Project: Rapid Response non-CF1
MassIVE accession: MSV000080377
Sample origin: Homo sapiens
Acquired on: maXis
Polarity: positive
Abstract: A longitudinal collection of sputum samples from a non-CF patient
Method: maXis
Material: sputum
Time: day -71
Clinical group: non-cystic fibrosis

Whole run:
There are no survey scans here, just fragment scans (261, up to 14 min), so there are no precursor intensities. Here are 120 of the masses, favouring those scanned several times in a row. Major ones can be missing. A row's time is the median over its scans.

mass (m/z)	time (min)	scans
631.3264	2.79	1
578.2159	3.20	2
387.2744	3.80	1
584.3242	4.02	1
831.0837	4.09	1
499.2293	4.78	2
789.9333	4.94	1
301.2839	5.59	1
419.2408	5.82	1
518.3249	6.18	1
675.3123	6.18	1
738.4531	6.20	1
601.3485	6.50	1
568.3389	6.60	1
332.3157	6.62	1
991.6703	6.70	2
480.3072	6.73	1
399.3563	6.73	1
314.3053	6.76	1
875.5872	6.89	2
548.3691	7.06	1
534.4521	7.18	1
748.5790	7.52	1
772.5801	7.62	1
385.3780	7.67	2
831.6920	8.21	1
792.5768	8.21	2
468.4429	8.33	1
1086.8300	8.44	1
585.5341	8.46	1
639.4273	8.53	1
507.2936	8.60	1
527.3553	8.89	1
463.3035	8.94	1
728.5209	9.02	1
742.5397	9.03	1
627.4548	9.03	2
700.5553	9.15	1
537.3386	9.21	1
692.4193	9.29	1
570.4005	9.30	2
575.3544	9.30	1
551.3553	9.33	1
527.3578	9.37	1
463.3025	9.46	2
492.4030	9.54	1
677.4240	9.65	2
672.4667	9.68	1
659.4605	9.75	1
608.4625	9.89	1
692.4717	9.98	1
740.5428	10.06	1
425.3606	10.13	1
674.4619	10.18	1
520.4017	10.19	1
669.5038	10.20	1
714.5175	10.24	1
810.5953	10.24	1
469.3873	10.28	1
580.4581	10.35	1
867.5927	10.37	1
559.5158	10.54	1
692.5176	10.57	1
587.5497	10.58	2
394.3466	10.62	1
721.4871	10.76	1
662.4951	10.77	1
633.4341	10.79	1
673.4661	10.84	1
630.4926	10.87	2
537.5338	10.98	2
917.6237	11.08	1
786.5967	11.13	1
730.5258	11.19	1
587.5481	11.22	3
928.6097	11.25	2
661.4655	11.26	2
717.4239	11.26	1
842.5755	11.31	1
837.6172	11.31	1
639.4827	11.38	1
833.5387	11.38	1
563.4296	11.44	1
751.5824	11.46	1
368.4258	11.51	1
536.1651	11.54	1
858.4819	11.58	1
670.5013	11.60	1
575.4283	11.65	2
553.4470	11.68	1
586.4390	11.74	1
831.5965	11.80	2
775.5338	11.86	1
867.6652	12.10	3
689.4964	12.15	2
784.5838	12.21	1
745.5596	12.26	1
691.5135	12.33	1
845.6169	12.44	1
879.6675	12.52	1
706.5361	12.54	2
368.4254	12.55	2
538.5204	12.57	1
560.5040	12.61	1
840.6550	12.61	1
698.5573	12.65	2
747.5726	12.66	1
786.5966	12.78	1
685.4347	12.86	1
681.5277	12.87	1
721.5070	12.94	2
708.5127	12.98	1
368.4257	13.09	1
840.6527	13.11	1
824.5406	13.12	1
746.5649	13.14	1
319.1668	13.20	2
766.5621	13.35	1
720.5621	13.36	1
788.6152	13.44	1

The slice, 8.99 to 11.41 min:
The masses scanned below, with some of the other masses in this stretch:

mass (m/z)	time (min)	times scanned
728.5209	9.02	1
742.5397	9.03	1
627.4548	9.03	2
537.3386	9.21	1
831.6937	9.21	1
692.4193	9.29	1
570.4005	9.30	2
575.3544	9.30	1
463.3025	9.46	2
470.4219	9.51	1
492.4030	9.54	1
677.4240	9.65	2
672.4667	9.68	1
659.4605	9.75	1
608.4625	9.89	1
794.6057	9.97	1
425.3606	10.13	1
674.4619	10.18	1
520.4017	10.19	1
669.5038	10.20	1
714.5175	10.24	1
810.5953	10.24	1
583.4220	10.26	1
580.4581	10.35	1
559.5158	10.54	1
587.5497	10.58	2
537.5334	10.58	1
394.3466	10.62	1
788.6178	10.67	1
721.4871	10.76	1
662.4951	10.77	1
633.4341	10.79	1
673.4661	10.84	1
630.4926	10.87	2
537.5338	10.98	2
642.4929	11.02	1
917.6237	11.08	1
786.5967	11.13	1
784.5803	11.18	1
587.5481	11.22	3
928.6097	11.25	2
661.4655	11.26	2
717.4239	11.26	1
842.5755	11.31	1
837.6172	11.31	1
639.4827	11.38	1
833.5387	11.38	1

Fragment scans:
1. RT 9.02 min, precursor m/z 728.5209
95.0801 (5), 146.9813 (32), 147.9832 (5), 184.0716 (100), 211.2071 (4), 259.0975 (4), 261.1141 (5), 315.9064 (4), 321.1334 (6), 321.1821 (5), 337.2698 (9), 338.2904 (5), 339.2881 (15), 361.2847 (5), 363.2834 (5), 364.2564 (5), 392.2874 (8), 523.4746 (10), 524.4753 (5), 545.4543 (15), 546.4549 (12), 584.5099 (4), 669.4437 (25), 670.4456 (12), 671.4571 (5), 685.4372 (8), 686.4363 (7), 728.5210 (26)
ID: Probably PC 32:3, C40H74NO8P, as [M+H]+. (p = 0.74).
Peak assignments:
  259.0975 C15H15O4+
  321.1821 C15H30O5P+
  339.2881 C21H39O3+
  361.2847 C20H42O3P+
  545.4543 C35H61O4+
  728.5210 C40H75NO8P+ precursor

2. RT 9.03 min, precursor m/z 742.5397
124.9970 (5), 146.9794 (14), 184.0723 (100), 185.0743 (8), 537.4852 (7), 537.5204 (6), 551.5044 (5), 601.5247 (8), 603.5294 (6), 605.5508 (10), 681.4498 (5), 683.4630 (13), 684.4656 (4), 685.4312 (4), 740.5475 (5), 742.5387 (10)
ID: Ion formula probably C41H77NO8P+. (p = 0.81). Class: Glycerophospholipids.
Peak assignments:
  537.4852 C34H65O4+
  537.5204 C35H69O3+
  551.5044 C35H67O4+
  605.5508 C39H73O4+
  683.4630 C38H68O8P+ (C3H9N lost)
  742.5387 C41H77NO8P+ precursor

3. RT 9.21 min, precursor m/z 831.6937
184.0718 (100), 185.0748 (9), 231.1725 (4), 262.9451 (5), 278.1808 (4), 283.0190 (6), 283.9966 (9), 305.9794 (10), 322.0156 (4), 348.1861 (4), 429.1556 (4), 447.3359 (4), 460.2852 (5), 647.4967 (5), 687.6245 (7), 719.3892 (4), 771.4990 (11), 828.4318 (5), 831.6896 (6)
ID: Ion formula probably C47H96N2O7P+. (p = 0.74).
Peak assignments:
  647.4967 C36H72O7P+
  831.6896 C47H96N2O7P+ precursor

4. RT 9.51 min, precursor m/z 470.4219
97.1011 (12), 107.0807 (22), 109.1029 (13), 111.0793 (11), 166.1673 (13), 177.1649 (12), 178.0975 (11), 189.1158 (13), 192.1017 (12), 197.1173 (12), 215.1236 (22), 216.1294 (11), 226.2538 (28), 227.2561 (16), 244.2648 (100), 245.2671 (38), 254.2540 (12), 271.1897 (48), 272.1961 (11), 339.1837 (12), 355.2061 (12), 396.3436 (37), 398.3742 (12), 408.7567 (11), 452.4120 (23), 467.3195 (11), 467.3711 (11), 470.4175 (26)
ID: Ion formula probably C28H56NO4+. A better scan would help confirm this.

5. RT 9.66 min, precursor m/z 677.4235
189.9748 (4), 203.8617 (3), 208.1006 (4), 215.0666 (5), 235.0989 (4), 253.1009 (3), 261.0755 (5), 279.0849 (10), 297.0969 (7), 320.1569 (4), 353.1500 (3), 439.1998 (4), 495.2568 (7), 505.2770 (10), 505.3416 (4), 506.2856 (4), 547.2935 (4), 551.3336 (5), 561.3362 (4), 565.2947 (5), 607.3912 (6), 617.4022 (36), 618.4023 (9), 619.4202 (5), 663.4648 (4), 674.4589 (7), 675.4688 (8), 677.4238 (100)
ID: Ion formula probably C36H62NaO10+. (p = 0.57).
Peak assignments:
  215.0666 C11H12NaO3+
  253.1009 C20H13+
  261.0755 C14H13O5+
  297.0969 C14H17O7+
  320.1569 C25H20+•
  505.2770 C26H42NaO8+
  506.2856 C26H43NaO8+•
  561.3362 C30H50NaO8+
  565.2947 C28H46NaO10+
  617.4022 C34H58NaO8+ (C2H4O2 lost)
  677.4238 C36H62NaO10+ precursor

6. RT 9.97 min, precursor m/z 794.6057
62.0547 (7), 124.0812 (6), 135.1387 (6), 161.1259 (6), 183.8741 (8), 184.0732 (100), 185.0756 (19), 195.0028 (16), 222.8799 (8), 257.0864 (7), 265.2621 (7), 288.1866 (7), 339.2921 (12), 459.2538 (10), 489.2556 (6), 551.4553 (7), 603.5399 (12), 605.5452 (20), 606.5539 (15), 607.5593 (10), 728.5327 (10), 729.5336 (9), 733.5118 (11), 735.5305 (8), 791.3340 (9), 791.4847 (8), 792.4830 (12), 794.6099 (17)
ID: C46H85NO7P+; most likely C46H84NO7P as [M+H]+. No structure assigned. (p = 0.74).
Peak assignments:
  339.2921 C24H37N+•
  551.4553 C34H64O3P+
  606.5539 C35H77NO4P+
  728.5327 C44H75NO5P+
  735.5305 C43H76O7P+ (C3H9N lost)
  794.6099 C46H85NO7P+ precursor

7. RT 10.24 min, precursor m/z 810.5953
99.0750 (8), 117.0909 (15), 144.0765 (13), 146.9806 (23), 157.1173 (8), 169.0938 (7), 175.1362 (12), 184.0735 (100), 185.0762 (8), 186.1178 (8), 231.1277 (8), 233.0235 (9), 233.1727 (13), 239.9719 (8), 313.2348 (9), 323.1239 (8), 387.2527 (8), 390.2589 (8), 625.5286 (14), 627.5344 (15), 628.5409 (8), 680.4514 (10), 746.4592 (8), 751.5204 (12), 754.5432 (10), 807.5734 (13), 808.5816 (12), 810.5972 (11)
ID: Probably PC 38:4, C46H84NO8P, as [M+H]+. (p = 0.74).
Peak assignments:
  117.0909 C6H13O2+
  175.1362 C12H17N+•
  323.1239 C13H24O7P+
  387.2527 C24H35O4+
  625.5286 C38H74O4P+
  627.5344 C41H71O4+
  810.5972 C46H85NO8P+ precursor

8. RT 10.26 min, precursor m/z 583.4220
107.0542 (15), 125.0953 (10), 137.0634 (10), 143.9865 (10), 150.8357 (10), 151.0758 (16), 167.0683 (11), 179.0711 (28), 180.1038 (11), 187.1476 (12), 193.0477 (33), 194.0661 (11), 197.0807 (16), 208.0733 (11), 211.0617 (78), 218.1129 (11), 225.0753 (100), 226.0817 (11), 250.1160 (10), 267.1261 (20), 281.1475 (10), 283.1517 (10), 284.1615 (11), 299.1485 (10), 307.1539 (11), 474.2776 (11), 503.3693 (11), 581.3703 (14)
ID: Ion formula probably C33H59O8+. Another ion of the same compound would help confirm this.

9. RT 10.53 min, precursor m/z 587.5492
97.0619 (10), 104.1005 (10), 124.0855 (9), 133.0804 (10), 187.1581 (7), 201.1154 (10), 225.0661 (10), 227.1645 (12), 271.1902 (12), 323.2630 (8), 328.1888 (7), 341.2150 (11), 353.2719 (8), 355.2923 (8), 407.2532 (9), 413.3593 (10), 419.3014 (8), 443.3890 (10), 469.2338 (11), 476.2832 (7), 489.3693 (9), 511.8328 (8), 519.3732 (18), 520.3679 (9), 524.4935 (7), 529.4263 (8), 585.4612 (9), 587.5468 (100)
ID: The ion is C36H72N2NaO2+. Another ion of the same compound would help confirm this.

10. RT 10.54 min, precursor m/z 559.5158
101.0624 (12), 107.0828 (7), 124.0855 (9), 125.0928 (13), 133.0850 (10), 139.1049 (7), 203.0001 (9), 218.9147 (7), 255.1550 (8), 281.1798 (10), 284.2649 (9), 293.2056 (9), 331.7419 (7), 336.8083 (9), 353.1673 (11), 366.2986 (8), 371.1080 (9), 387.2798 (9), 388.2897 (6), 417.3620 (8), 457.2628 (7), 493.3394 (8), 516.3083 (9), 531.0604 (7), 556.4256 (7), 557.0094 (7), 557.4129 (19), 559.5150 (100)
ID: The ion is C34H68N2NaO2+. Another ion of the same compound would help confirm this.

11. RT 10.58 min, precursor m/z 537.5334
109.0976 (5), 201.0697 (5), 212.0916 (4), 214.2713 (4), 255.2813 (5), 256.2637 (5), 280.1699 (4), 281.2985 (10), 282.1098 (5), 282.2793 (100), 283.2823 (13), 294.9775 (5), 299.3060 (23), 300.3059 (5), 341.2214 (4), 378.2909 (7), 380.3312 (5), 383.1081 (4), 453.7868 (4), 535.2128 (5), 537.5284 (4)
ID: Ion formula probably C34H69N2O2+. A better scan would help confirm this. (p = 0.80).
Peak assignments:
  256.2637 C16H34NO+
  282.2793 C18H36NO+
  299.3060 C18H39N2O+
  537.5284 C34H69N2O2+ precursor
Chance of each structure for C34H68N2O2 [M+H]+:
  N-[2-(hexadecanoylamino)ethyl]hexadecanamide, CCCCCCCCCCCCCCCC(=O)NCCNC(=O)CCCCCCCCCCCCCCC (0.27)
  2-hexyl-N-[2-(2-hexyldecanoylamino)ethyl]decanamide, CCCCCCCCC(CCCCCC)C(=O)NCCNC(=O)C(CCCCCC)CCCCCCCC (0.03)
  something else (0.70)

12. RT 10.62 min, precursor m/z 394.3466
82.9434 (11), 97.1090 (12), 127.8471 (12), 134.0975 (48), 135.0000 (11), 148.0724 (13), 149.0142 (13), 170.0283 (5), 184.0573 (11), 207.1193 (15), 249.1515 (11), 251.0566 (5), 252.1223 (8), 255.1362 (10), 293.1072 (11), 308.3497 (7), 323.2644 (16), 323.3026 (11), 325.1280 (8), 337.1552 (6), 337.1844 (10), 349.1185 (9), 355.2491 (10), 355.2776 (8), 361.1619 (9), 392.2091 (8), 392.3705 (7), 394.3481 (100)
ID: Ion formula probably C28H44N+. A better scan would help confirm this.

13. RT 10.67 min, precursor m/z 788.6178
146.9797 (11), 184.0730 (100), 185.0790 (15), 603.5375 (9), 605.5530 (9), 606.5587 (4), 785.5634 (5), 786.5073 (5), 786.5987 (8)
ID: C44H87NO8P+; most likely C44H86NO8P as [M+H]+. No structure assigned. (p = 0.88) Class: Glycerophospholipids.

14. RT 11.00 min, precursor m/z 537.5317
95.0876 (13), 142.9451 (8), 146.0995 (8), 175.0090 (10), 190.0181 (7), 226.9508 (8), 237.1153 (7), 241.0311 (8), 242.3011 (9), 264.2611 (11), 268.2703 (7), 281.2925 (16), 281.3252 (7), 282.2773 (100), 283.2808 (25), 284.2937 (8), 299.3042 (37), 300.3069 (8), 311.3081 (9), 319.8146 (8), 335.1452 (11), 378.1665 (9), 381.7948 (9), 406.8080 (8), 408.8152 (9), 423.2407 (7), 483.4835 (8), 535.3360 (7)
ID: [M+H]+ of C34H68N2O2; a weak lead is N-[2-(hexadecanoylamino)ethyl]hexadecanamide, CCCCCCCCCCCCCCCC(=O)NCCNC(=O)CCCCCCCCCCCCCCC or something close to it. A better scan would help confirm this. (p = 0.53).
Peak assignments:
  282.2773 C18H36NO+
  284.2937 C18H38NO+
  299.3042 C18H39N2O+

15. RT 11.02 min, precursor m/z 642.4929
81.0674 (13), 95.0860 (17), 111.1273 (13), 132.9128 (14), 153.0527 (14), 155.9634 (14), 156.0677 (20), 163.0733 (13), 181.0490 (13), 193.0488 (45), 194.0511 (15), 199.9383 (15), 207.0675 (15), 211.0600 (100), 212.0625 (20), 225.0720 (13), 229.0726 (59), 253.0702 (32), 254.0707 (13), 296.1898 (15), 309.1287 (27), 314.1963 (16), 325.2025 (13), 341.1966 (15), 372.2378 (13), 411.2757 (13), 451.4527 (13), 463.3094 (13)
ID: Ion formula probably C36H68NO8+. A better scan would help confirm this. (p = 0.74).
Peak assignments:
  95.0860 C7H11+
  181.0490 C9H9O4+
  193.0488 C10H9O4+
  207.0675 C14H9NO+•
  211.0600 C10H11O5+
  229.0726 C13H11NO3+•
  253.0702 C12H13O6+
  314.1963 C16H28NO5+
  325.2025 C21H27NO2+•
  341.1966 C18H29O6+
  372.2378 C19H34NO6+
  411.2757 C23H39O6+
  451.4527 C30H59O2+

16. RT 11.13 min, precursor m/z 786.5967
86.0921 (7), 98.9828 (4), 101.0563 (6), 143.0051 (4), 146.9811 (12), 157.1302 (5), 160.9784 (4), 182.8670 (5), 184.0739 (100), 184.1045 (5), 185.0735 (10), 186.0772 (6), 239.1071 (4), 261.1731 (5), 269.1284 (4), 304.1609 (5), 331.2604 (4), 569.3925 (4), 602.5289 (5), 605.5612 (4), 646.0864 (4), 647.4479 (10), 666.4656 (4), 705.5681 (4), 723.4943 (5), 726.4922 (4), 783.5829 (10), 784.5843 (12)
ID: The ion is C44H85NO8P+. (p = 1.00). Class: Glycerophospholipids.
Peak assignments:
  239.1071 C16H15O2+
  269.1284 C14H22O3P+

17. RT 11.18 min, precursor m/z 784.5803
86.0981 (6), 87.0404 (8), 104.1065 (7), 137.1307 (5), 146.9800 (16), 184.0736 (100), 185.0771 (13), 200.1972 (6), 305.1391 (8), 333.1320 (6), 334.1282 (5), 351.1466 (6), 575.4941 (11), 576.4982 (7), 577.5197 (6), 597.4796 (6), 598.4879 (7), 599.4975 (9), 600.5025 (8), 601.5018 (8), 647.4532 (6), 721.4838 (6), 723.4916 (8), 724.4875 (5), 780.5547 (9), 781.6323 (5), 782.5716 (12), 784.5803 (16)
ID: Probably PC 36:3, C44H82NO8P, as [M+H]+. (p = 0.74).
Peak assignments:
  104.1065 C5H14NO+
  305.1391 C17H21O5+
  576.4982 C36H66NO4+
  577.5197 C37H69O4+
  784.5803 C44H83NO8P+ precursor

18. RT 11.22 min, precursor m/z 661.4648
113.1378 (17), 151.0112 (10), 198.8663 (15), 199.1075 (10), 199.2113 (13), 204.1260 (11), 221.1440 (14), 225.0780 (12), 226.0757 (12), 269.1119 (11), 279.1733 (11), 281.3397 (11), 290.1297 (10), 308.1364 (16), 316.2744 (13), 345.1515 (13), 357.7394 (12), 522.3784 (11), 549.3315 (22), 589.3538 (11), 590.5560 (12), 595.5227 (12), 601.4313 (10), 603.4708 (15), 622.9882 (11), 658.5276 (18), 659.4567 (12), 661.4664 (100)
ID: Ion formula probably C37H66NaO8+. Another ion of the same compound would help confirm this. Some main peaks are unassigned, so the spectrum may be mixed.

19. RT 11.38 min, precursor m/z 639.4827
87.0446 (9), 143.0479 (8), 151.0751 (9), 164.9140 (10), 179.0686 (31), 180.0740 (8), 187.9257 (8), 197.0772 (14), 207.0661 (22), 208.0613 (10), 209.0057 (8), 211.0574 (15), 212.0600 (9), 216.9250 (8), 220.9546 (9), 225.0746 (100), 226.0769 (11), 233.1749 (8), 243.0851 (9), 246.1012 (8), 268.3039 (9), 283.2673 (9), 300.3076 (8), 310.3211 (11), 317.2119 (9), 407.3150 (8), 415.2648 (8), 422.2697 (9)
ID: Ion formula probably C37H67O8+. Another ion of the same compound would help confirm this. (p = 0.64).
Peak assignments:
  87.0446 C4H7O2+
  151.0751 C9H11O2+
  207.0661 C11H11O4+
  225.0746 C11H13O5+
  233.1749 C12H25O4+
  243.0851 C11H15O6+
  317.2119 C20H29O3+
  407.3150 C25H43O4+

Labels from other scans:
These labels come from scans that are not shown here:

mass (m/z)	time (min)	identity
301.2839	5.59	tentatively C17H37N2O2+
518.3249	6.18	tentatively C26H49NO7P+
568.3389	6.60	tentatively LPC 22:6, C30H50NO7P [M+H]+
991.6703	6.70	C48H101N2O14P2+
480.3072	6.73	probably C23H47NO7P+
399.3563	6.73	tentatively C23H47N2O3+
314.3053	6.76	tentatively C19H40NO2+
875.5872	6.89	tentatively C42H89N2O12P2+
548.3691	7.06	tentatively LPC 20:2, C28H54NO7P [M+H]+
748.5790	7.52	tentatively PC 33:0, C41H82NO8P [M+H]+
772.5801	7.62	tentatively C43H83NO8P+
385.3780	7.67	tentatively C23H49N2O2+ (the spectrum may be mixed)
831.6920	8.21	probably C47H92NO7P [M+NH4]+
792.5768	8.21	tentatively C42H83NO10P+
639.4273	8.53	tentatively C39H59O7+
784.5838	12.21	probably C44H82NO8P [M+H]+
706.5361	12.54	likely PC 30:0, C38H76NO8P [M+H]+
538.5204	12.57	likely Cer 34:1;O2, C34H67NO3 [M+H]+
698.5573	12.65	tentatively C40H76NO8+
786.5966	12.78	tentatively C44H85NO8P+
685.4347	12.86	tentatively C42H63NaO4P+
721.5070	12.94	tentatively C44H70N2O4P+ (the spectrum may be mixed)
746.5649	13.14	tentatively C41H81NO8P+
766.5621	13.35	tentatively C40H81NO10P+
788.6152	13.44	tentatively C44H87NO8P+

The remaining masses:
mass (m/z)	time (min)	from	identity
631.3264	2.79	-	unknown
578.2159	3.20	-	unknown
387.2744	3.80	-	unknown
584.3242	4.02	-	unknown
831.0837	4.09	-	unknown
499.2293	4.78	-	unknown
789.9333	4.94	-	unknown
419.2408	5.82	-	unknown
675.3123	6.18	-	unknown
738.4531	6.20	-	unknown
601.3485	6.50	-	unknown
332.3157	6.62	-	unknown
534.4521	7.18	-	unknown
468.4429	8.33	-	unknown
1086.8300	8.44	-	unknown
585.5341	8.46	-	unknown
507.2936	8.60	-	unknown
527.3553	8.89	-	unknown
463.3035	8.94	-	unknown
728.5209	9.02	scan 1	likely PC 32:3, C40H74NO8P [M+H]+
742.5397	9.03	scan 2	tentatively C41H77NO8P+
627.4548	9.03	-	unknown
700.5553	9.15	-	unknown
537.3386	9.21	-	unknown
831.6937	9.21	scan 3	tentatively C47H96N2O7P+
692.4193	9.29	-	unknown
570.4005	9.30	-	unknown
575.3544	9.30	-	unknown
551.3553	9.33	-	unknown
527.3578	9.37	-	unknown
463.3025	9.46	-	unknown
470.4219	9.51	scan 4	tentatively C28H56NO4+
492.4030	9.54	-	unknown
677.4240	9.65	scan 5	tentatively C36H62NaO10+
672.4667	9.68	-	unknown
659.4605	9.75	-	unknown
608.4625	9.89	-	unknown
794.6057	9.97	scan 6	probably C46H84NO7P [M+H]+
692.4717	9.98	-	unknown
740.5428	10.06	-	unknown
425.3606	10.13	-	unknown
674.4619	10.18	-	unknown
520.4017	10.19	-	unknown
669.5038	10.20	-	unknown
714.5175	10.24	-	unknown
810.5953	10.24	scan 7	likely PC 38:4, C46H84NO8P [M+H]+
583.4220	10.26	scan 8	tentatively C33H59O8+
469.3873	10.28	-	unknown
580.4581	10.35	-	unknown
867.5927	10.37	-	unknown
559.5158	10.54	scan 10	probably C34H68N2NaO2+
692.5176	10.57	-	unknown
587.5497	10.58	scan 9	probably C36H72N2NaO2+
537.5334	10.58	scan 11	tentatively C34H69N2O2+
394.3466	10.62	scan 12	tentatively C28H44N+
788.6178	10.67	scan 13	probably C44H86NO8P [M+H]+
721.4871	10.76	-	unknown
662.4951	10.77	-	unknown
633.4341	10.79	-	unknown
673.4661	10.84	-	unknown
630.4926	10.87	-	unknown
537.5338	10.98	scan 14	tentatively N-[2-(hexadecanoylamino)ethyl]hexadecanamide or an isomer, C34H68N2O2 [M+H]+, usually a lab contaminant
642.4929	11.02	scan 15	tentatively C36H68NO8+
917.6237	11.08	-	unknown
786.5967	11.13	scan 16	C44H85NO8P+
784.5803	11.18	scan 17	likely PC 36:3, C44H82NO8P [M+H]+
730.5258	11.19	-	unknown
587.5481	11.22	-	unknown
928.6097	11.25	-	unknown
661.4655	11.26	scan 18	tentatively C37H66NaO8+ (the spectrum may be mixed)
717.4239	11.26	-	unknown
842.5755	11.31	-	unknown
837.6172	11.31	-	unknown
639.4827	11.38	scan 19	tentatively C37H67O8+
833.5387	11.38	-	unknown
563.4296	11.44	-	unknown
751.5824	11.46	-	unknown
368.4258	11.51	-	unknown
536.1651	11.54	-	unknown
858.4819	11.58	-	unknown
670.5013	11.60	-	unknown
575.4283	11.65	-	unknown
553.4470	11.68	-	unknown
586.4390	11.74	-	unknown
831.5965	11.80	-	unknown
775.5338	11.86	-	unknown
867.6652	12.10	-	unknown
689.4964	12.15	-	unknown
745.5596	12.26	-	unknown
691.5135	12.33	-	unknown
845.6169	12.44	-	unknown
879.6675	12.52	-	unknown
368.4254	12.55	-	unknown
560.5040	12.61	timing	probably [M+Na]+ of the molecule that gives 538.5204 (likely Cer 34:1;O2)
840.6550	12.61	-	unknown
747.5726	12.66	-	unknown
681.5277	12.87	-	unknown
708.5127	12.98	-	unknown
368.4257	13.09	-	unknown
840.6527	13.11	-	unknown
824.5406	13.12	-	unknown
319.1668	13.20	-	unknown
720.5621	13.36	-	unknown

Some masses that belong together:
- At 12.57 min, 2 masses probably come from one molecule, likely Cer 34:1;O2 (C34H67NO3): 538.5204 [M+H]+ and 560.5040 [M+Na]+.